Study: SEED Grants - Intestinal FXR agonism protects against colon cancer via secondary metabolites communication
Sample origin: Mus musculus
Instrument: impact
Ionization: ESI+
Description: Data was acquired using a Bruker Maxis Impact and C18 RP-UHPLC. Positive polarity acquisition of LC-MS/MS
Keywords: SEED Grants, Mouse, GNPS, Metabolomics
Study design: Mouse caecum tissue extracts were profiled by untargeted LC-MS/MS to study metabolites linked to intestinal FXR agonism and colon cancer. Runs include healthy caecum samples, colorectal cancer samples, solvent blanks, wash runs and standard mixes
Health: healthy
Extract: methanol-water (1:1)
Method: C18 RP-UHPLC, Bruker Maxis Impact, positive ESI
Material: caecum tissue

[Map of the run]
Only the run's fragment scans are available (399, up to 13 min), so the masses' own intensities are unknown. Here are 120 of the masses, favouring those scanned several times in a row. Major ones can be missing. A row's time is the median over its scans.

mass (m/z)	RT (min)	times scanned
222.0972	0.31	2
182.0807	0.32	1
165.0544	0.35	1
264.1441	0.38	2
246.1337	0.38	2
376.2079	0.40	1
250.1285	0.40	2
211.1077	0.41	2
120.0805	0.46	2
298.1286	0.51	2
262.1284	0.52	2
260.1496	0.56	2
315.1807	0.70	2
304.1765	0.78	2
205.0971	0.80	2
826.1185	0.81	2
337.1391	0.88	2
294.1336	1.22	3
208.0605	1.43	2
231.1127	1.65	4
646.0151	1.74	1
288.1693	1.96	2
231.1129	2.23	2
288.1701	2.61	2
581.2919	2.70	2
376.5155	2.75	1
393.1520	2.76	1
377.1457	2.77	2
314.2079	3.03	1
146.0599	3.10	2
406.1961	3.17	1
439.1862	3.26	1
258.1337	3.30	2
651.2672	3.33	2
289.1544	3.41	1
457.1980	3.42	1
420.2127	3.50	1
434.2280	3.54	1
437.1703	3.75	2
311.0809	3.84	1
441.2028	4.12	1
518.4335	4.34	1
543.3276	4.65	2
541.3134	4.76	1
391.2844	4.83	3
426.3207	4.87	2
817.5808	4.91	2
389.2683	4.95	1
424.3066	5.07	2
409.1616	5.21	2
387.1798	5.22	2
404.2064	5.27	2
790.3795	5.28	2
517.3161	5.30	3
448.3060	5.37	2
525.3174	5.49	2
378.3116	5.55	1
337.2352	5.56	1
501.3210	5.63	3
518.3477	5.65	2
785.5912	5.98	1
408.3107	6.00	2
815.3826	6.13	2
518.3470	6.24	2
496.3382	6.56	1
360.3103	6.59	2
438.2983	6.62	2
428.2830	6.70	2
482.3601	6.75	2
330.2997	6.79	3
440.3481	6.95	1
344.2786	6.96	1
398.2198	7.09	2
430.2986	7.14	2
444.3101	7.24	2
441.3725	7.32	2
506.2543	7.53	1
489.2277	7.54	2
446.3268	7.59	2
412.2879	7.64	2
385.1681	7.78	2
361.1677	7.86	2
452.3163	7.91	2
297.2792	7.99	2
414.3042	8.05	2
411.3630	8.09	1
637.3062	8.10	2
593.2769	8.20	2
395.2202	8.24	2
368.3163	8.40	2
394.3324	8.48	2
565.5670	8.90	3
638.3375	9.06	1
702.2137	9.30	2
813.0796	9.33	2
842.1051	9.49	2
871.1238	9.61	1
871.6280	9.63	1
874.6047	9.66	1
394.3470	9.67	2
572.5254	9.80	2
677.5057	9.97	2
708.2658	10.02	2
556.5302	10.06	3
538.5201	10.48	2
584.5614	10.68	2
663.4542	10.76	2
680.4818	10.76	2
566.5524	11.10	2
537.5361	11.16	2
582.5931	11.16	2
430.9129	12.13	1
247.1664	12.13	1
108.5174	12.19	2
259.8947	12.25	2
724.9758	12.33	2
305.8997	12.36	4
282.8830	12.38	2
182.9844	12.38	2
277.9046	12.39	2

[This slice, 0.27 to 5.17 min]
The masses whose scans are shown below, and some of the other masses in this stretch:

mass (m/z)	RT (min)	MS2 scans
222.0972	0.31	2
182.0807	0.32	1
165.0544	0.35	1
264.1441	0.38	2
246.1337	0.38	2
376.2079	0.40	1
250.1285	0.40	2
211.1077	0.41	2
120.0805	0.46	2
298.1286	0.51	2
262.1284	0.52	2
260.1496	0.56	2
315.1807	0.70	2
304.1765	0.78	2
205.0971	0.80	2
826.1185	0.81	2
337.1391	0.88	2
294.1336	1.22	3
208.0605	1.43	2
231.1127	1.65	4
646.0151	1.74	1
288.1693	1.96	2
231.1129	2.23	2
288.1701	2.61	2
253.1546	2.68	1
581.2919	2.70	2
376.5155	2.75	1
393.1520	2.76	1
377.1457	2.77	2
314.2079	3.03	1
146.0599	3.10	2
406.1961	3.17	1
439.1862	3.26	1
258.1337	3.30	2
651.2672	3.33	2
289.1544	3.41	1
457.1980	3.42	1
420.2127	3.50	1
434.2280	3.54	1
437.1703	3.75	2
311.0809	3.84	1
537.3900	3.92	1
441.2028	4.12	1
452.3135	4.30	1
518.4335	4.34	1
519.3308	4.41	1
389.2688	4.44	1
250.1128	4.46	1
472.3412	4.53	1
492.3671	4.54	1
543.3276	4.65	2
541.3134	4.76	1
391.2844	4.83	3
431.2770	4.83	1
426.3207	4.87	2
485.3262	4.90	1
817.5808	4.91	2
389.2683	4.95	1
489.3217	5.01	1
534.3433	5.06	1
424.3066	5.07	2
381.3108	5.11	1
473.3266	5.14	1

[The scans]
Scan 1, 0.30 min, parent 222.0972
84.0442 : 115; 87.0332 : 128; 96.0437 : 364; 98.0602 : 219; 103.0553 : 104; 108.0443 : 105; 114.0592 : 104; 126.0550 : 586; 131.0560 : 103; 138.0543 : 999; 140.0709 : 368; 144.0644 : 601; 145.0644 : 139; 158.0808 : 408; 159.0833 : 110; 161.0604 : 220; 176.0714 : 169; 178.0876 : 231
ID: The ion is C8H16NO6+. Confidence 1.00. Class: Organooxygen compounds.
Chance of each structure for C8H15NO6 [M+H]+:
- 0.28 N-acetylglucosamine, CC(=O)NC1C(O)OC(CO)C(O)C1O
- 0.23 N-Acetyl-D-Mannosamine, CC(=O)NC(C=O)C(O)C(O)C(O)CO
- 0.05 C=C(O)NC1C(O)OC(CO)C(O)C1O
- 0.05 CC(=O)NC1C(O)C(O)OC(CO)C1O
- 0.39 other
Fragment ions:
- m/z 84.0442 C4H6NO+
- m/z 96.0437 C5H6NO+
- m/z 98.0602 C5H8NO+
- m/z 108.0443 C6H6NO+
- m/z 126.0550 C6H8NO2+
- m/z 138.0543 C7H8NO2+
- m/z 140.0709 C7H10NO2+
- m/z 144.0644 C6H10NO3+ (loss of C2H6O3)
- m/z 158.0808 C7H12NO3+ (loss of CH2O2 + H2O)

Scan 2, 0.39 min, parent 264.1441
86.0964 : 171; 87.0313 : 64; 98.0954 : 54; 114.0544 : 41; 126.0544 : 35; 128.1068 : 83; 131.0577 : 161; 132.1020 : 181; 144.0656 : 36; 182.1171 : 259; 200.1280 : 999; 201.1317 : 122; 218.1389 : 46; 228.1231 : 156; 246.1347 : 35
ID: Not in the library, but it fragments like a known compound (CC(C)(C)C(N)C(=O)OCC(=O)C(O)C(O)C(O)CO) offset by -30.0106 = -CH2O. Ion C11H22NO6+, neutral C11H21NO6. The scaffold is a hypothesis.
Fragment ions:
- m/z 86.0964 C5H12N+
- m/z 98.0954 C6H12N+
- m/z 126.0544 C6H8NO2+
- m/z 128.1068 C7H14NO+
- m/z 132.1020 C6H14NO2+
- m/z 182.1171 C10H16NO2+
- m/z 200.1280 C10H18NO3+ (loss of CH2O2 + H2O)
- m/z 218.1389 C10H20NO4+ (loss of CH2O2)
- m/z 228.1231 C11H18NO4+ (loss of 2 H2O)

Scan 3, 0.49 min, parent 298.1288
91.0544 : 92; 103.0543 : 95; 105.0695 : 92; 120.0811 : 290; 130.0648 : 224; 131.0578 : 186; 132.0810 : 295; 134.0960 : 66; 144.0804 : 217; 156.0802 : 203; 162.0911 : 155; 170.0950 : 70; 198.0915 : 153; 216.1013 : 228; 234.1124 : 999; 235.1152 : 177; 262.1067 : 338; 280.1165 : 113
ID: C14H20NO6+; most likely C14H19NO6 as [M+H]+. No structure assigned. Confidence 0.99. Class: Carboxylic acids and derivatives.
Chance of each structure for C14H19NO6 [M+H]+:
- 0.28 O=C(O)C(Cc1ccccc1)NCC1(O)OCC(O)C1O
- 0.05 O=CC(NC(Cc1ccccc1)C(=O)O)C(O)C(O)CO (in silico)
- 0.03 O=C(O)C(Cc1ccccc1)N=CC(O)C(O)C(O)CO (in silico)
- 0.64 other
Fragment ions:
- m/z 91.0544 C7H7+
- m/z 103.0543 C8H7+
- m/z 105.0695 C8H9+
- m/z 120.0811 C8H10N+
- m/z 130.0648 C9H8N+
- m/z 132.0810 C9H10N+
- m/z 134.0960 C9H12N+
- m/z 144.0804 C10H10N+
- m/z 156.0802 C11H10N+
- m/z 162.0911 C10H12NO+
- m/z 198.0915 C13H12NO+
- m/z 216.1013 C13H14NO2+
- m/z 234.1124 C13H16NO3+ (loss of CH2O2 + H2O)
- m/z 262.1067 C14H16NO4+ (loss of 2 H2O)
- m/z 280.1165 C14H18NO5+ (loss of H2O)

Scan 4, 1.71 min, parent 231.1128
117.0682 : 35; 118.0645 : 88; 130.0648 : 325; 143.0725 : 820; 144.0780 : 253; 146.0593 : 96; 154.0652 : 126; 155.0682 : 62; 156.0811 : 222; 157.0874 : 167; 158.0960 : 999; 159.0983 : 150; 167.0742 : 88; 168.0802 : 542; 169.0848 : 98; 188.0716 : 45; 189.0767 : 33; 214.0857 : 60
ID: [M+H]+, C13H14N2O2, c1ccc2c3c([nH]c2c1)C(C)NC(C(=O)O)C3, Tetrahydroharman-3-carboxylic acid [level 2]. Class: Alkaloids and derivatives > Harmala alkaloids.
Fragment ions:
- m/z 118.0645 C8H8N+
- m/z 130.0648 C9H8N+ indolylmethyl (quinolinium)
- m/z 143.0725 C10H9N+•
- m/z 146.0593 C9H8NO+ (loss of C4H7NO)
- m/z 154.0652 C11H8N+ (loss of C2H7NO2)
- m/z 156.0811 C11H10N+ (loss of C2H5NO2)
- m/z 157.0874 C11H11N+•
- m/z 158.0960 C11H12N+ (loss of C2H3NO2)
- m/z 168.0802 C12H10N+ (loss of CH5NO2)

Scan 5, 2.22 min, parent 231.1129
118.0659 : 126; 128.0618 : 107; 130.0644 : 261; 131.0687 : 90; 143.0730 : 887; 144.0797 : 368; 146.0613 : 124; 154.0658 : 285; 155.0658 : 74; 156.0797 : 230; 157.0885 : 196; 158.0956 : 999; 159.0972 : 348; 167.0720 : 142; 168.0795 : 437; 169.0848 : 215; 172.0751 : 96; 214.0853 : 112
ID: Tetrahydroharman-3-carboxylic acid, CC1NC(C(=O)O)Cc2c1[nH]c1ccccc21 or a close isomer (C13H14N2O2, [M+H]+). Confidence 0.93. Class: Harmala alkaloids.
Chance of each structure for C13H14N2O2 [M+H]+:
- 0.36 Tetrahydroharman-3-carboxylic acid, CC1NC(C(=O)O)Cc2c1[nH]c1ccccc21
- 0.04 CC1c2c([nH]c3ccccc23)CNC1C(=O)O
- 0.60 other
Fragment ions:
- m/z 118.0659 C8H8N+
- m/z 128.0618 C10H8+•
- m/z 130.0644 C9H8N+
- m/z 143.0730 C10H9N+•
- m/z 144.0797 C10H10N+ (loss of C3H5NO2)
- m/z 154.0658 C11H8N+ (loss of C2H7NO2)
- m/z 156.0797 C11H10N+ (loss of C2H5NO2)
- m/z 157.0885 C11H11N+•
- m/z 158.0956 C11H12N+ (loss of C2H3NO2)
- m/z 167.0720 C12H9N+•
- m/z 168.0795 C12H10N+ (loss of CH5NO2)
- m/z 172.0751 C11H10NO+ (loss of C2H5NO)
- m/z 214.0853 C13H12NO2+ (loss of NH3)

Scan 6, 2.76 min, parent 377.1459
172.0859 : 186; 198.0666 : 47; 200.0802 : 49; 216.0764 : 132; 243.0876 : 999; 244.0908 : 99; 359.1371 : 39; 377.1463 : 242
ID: Tentative: Riboflavin (C17H20N4O6, [M+H]+), c1(=O)[nH]c(=O)nc2n(CC(O)C(O)C(O)CO)c3cc(C)c(C)cc3nc1-2, or a close isomer.
Fragment ions:
- m/z 172.0859 C10H10N3+
- m/z 198.0666 C11H8N3O+
- m/z 243.0876 C12H11N4O2+
- m/z 377.1463 C17H21N4O6+ (precursor)

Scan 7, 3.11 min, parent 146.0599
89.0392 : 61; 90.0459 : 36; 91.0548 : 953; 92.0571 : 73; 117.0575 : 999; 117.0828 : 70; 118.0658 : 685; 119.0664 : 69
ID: The ion is C9H8NO+. Confidence 1.00.
Fragment ions:
- m/z 89.0392 C7H5+ (loss of C2H3NO)
- m/z 91.0548 C7H7+ (loss of C2HNO)
- m/z 117.0575 C8H7N+•
- m/z 118.0658 C8H8N+ (loss of CO)

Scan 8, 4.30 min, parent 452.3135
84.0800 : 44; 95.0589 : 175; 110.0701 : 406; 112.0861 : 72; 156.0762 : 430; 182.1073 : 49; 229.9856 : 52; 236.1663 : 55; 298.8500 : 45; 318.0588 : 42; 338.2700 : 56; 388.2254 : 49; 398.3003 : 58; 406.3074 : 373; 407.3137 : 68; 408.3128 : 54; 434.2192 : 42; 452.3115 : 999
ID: C24H42N3O5+; most likely C24H41N3O5 as [M+H]+. No structure assigned. Confidence 0.87. Class: Carboxylic acids and derivatives. This scan alone may not settle the call.
Chance of each structure for C24H41N3O5 [M+H]+:
- 0.10 O=C(O)CCCCCCCCCCCCCCCCC(=O)NC(Cc1cnc[nH]1)C(=O)O (in silico)
- 0.03 O=C(CCCCCCCC1OC1CCCCCCCCO)NC(Cc1cnc[nH]1)C(=O)O (in silico)
- 0.87 other
Fragment ions:
- m/z 84.0800 C5H10N+
- m/z 112.0861 C5H10N3+
- m/z 156.0762 C6H10N3O2+
- m/z 338.2700 C20H36NO3+
- m/z 398.3003 C21H40N3O4+ (loss of C3H2O)
- m/z 406.3074 C23H40N3O3+ (loss of CH2O2)
- m/z 452.3115 C24H42N3O5+ (precursor)

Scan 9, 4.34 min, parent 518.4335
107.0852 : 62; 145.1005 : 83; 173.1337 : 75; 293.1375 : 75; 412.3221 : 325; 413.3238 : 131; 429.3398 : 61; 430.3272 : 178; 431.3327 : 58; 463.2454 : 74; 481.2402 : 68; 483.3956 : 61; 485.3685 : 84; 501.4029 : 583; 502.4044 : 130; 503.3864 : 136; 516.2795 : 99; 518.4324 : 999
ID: Precursor loses H2O + NH3 to 483.3956. Small ions: 145.1005 C11H13+, 107.0852 C8H11+. No confident formula. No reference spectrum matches.

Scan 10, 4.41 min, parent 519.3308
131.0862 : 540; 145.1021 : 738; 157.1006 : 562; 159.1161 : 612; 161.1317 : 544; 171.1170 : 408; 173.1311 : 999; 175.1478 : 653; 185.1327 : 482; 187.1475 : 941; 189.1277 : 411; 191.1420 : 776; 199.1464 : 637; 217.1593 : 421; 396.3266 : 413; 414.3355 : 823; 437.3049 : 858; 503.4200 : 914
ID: Best ion formula, uncertain: C30H47O7+. Confidence 0.68.
Fragment ions:
- m/z 131.0862 C10H11+
- m/z 157.1006 C12H13+
- m/z 159.1161 C12H15+
- m/z 161.1317 C12H17+
- m/z 171.1170 C13H15+
- m/z 175.1478 C13H19+
- m/z 185.1327 C14H17+
- m/z 187.1475 C14H19+
- m/z 189.1277 C13H17O+
- m/z 191.1420 C13H19O+
- m/z 217.1593 C15H21O+
- m/z 437.3049 C29H41O3+

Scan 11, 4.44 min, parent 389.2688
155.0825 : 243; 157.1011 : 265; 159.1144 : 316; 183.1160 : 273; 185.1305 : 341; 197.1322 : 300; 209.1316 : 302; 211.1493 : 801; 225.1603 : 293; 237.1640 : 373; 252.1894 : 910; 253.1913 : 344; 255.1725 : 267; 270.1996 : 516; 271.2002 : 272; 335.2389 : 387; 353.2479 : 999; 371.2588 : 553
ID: The ion is C24H37O4+. This scan alone may not settle the call.

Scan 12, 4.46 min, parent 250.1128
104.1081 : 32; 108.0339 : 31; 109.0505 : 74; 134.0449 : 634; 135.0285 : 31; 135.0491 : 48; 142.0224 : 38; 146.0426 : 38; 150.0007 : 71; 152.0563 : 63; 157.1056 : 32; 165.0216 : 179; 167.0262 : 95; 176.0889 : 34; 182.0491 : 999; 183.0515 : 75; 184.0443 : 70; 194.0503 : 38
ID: Best ion formula, uncertain: C11H16N5S+. This scan alone may not settle the call. Confidence 0.70.
Chance of each structure for C11H15N5S [M+H]+:
- 0.26 N-(3-methylbut-2-enyl)-2-methylsulfanyl-7H-purin-6-amine, CSc1nc(NCC=C(C)C)c2[nH]cnc2n1
- 0.74 other
Fragment ions:
- m/z 109.0505 C4H5N4+
- m/z 182.0491 C6H8N5S+ (loss of C5H8)

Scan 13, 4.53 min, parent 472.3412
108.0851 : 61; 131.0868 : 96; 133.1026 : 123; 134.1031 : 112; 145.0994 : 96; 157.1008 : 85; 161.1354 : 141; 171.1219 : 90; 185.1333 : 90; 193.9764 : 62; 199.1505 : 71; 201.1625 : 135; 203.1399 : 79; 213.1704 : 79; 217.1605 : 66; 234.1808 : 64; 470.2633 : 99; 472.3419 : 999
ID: Best ion formula, uncertain: C29H46NO4+.

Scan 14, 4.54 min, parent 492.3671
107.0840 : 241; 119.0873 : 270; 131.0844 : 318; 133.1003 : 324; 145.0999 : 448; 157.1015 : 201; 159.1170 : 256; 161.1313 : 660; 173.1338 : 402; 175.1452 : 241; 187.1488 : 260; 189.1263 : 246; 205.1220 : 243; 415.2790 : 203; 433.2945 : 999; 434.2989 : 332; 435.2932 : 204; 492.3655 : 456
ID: The ion is C29H50NO5+.

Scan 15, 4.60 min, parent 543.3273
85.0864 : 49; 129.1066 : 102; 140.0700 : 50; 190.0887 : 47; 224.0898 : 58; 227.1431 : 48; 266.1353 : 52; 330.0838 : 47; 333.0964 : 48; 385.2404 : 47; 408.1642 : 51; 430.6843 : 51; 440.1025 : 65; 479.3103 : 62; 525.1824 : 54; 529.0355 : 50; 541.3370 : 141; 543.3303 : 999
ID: Best ion formula, uncertain: C30H48NaO7+. This scan alone may not settle the call.

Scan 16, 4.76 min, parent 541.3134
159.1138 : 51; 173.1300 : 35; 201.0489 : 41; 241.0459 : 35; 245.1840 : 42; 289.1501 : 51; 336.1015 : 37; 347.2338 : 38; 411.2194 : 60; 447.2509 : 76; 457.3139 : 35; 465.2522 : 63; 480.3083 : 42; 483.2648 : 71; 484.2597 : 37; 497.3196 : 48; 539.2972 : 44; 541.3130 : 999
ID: Best ion formula, uncertain: C30H46NaO7+.

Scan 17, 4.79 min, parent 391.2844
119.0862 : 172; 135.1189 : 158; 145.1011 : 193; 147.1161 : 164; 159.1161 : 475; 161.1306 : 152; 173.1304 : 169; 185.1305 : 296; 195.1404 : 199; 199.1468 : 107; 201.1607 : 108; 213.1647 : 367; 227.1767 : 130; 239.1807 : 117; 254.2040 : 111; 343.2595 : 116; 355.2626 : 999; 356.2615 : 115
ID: The ion is C24H39O4+. Confidence 1.00.
Fragment ions:
- m/z 119.0862 C9H11+
- m/z 145.1011 C11H13+
- m/z 147.1161 C11H15+
- m/z 159.1161 C12H15+
- m/z 199.1468 C15H19+
- m/z 355.2626 C24H35O2+ (loss of 2 H2O)

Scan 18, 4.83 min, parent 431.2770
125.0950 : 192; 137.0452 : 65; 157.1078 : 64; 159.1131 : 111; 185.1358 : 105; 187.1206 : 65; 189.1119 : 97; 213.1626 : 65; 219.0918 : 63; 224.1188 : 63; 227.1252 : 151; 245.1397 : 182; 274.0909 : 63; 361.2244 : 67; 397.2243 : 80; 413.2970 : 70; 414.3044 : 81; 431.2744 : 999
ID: Best ion formula, uncertain: C24H40NaO5+. This scan alone may not settle the call.

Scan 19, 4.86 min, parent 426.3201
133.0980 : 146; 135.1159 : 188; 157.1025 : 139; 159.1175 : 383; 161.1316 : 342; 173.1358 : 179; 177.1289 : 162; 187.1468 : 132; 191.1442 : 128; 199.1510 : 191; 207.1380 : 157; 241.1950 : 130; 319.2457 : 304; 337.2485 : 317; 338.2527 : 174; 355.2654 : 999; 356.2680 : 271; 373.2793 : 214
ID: The ion is C24H44NO5+. This scan alone may not settle the call.

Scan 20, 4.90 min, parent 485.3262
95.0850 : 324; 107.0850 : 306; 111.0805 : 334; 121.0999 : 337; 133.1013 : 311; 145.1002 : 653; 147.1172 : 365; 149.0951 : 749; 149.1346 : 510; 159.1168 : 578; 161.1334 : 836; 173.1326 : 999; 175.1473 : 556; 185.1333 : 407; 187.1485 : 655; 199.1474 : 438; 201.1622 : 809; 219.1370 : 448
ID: C30H45O5+; most likely C30H44O5 as [M+H]+. No structure assigned. Confidence 0.80. Class: Prenol lipids.
Fragment ions:
- m/z 95.0850 C7H11+
- m/z 107.0850 C8H11+
- m/z 111.0805 C7H11O+
- m/z 133.1013 C10H13+
- m/z 145.1002 C11H13+
- m/z 147.1172 C11H15+
- m/z 149.0951 C10H13O+
- m/z 159.1168 C12H15+
- m/z 173.1326 C13H17+
- m/z 175.1473 C13H19+
- m/z 187.1485 C14H19+
- m/z 199.1474 C15H19+
- m/z 219.1370 C14H19O2+

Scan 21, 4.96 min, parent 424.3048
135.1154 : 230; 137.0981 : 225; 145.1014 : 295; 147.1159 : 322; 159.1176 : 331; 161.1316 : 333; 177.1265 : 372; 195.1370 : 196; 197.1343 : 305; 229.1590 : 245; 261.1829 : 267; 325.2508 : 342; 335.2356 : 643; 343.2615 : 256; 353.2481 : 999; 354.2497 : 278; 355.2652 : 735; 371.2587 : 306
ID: [M+NH4]+ of C24H38O5; a weak lead is 7-Ketodeoxycholic acid, CC(CCC(=O)O)C1CCC2C3C(=O)CC4CC(O)CCC4(C)C3CC(O)C12C or something close to it. Confidence 0.54. Class: Steroids and steroid derivatives. This scan alone may not settle the call.
Chance of each structure for C24H38O5 [M+NH4]+:
- 0.31 7-Ketodeoxycholic acid, CC(CCC(=O)O)C1CCC2C3C(=O)CC4CC(O)CCC4(C)C3CC(O)C12C
- 0.24 3-alpha-7-beta-12-keto, CC(CCC(=O)O)C1CCC2C3C(O)CC4CC(O)CCC4(C)C3CC(=O)C12C
- 0.03 3beta,7alpha,12alpha-Trihydroxychol-5-en-24-oic Acid, CC(CCC(=O)O)C1CCC2C3C(O)C=C4CC(O)CCC4(C)C3CC(O)C12C
- 0.42 other
Fragment ions:
- m/z 145.1014 C11H13+
- m/z 147.1159 C11H15+
- m/z 161.1316 C12H17+
- m/z 177.1265 C12H17O+
- m/z 195.1370 C12H19O2+
- m/z 229.1590 C16H21O+
- m/z 325.2508 C23H33O+
- m/z 335.2356 C24H31O+
- m/z 343.2615 C23H35O2+
- m/z 353.2481 C24H33O2+
- m/z 371.2587 C24H35O3+ (loss of 2 H2O + NH3)

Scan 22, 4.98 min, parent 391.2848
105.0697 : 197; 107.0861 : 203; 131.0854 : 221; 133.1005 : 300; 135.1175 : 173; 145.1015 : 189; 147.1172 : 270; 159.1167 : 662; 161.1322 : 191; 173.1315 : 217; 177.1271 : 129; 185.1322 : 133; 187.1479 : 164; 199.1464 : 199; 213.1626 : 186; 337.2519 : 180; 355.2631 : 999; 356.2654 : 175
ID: The ion is C24H39O4+. Confidence 1.00.
Fragment ions:
- m/z 105.0697 C8H9+
- m/z 107.0861 C8H11+
- m/z 131.0854 C10H11+
- m/z 133.1005 C10H13+
- m/z 135.1175 C10H15+
- m/z 145.1015 C11H13+
- m/z 147.1172 C11H15+
- m/z 159.1167 C12H15+
- m/z 161.1322 C12H17+
- m/z 173.1315 C13H17+
- m/z 177.1271 C12H17O+
- m/z 185.1322 C14H17+
- m/z 187.1479 C14H19+
- m/z 213.1626 C16H21+
- m/z 337.2519 C24H33O+ (loss of 3 H2O)
- m/z 355.2631 C24H35O2+ (loss of 2 H2O)

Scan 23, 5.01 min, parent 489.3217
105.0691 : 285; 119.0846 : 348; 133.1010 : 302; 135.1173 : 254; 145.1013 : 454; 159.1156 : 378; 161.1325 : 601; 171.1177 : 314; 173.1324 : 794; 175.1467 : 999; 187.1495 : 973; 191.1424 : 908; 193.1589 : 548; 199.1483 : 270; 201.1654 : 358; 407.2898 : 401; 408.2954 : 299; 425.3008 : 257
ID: C29H45O6+; most likely C29H44O6 as [M+H]+. No structure assigned.

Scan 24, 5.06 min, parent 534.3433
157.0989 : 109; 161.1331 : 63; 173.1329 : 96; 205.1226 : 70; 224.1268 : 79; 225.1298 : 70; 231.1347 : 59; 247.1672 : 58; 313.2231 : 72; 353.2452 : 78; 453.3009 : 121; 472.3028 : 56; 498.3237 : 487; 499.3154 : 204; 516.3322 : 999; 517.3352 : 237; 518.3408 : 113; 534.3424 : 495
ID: Best ion formula, uncertain: C30H48NO7+.

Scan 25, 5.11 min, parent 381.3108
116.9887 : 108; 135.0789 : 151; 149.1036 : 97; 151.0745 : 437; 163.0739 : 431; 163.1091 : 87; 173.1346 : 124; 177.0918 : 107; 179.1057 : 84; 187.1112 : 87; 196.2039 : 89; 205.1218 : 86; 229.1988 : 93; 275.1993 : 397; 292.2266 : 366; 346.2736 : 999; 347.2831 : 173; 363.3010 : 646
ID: Best ion formula, uncertain: C22H41N2O3+. Confidence 0.55.
Fragment ions:
- m/z 151.0745 C9H11O2+
- m/z 179.1057 C11H15O2+
- m/z 187.1112 C13H15O+
- m/z 205.1218 C13H17O2+
- m/z 292.2266 C18H30NO2+ (loss of C4H11NO)
- m/z 346.2736 C22H36NO2+ (loss of H2O + NH3)
- m/z 347.2831 C22H37NO2+•
- m/z 363.3010 C22H39N2O2+ (loss of H2O)

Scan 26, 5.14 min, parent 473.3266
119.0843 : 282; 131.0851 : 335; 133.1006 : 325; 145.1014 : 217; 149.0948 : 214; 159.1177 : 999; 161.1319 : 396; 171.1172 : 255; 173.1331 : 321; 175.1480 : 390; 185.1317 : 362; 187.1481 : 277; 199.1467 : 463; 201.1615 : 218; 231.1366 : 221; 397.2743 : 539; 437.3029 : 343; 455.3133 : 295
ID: The ion is C29H45O5+. Confidence 1.00.
Fragment ions:
- m/z 131.0851 C10H11+
- m/z 133.1006 C10H13+
- m/z 145.1014 C11H13+
- m/z 161.1319 C12H17+
- m/z 171.1172 C13H15+
- m/z 173.1331 C13H17+
- m/z 175.1480 C13H19+
- m/z 185.1317 C14H17+
- m/z 187.1481 C14H19+
- m/z 199.1467 C15H19+
- m/z 231.1366 C15H19O2+
- m/z 397.2743 C26H37O3+ (loss of C3H8O2)
- m/z 437.3029 C29H41O3+ (loss of 2 H2O)
- m/z 455.3133 C29H43O4+ (loss of H2O)

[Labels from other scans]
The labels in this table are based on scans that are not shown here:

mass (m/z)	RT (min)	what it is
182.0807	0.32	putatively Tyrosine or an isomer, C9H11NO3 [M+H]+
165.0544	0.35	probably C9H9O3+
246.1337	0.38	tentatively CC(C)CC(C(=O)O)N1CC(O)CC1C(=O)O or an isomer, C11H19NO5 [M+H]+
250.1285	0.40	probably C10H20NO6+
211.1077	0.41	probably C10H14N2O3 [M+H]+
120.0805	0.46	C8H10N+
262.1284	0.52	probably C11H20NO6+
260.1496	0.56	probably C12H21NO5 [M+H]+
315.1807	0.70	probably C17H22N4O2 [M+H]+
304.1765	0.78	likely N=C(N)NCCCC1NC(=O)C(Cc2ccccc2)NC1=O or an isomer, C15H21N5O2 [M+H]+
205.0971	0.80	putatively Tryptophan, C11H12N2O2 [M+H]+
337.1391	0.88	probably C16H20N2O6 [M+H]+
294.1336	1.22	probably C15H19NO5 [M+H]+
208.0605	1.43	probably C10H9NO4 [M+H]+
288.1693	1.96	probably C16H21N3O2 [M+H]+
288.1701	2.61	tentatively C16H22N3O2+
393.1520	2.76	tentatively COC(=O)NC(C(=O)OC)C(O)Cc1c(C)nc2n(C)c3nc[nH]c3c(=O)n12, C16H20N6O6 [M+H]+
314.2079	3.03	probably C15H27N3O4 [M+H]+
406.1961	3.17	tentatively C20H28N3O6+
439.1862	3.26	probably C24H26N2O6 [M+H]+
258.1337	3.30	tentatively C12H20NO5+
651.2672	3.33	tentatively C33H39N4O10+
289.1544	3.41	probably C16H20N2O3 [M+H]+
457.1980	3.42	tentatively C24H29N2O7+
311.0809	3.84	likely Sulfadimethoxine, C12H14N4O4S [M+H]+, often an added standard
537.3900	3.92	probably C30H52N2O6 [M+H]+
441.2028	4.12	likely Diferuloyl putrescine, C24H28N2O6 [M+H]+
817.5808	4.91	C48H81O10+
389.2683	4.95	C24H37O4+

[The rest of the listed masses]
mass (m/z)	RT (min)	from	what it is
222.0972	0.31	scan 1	C8H16NO6+
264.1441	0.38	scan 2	C11H22NO6+
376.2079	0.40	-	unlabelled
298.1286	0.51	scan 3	probably C14H19NO6 [M+H]+
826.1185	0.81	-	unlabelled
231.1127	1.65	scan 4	putatively Tetrahydroharman-3-carboxylic acid, C13H14N2O2 [M+H]+
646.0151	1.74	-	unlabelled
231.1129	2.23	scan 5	Tetrahydroharman-3-carboxylic acid or an isomer, C13H14N2O2 [M+H]+
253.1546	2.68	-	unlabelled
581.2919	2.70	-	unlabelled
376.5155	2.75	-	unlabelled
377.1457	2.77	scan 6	tentatively Riboflavin or an isomer, C17H20N4O6 [M+H]+
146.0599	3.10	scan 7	C9H8NO+
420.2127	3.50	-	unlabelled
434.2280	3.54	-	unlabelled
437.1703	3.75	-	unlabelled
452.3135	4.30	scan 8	probably C24H41N3O5 [M+H]+
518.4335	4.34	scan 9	unlabelled
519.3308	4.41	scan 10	tentatively C30H47O7+
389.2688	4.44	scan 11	probably C24H37O4+
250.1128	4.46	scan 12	tentatively C11H16N5S+
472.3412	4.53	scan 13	tentatively C29H46NO4+
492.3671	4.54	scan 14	probably C29H50NO5+
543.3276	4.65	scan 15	tentatively C30H48NaO7+
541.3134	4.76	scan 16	tentatively C30H46NaO7+
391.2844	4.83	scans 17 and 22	C24H39O4+
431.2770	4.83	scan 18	tentatively C24H40NaO5+
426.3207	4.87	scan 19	probably C24H44NO5+
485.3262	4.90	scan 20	probably C30H44O5 [M+H]+
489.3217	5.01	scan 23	probably C29H44O6 [M+H]+
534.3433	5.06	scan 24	tentatively C30H48NO7+
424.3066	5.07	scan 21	tentatively 7-Ketodeoxycholic acid or an isomer, C24H38O5 [M+NH4]+
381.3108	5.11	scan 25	tentatively C22H41N2O3+
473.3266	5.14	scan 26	C29H45O5+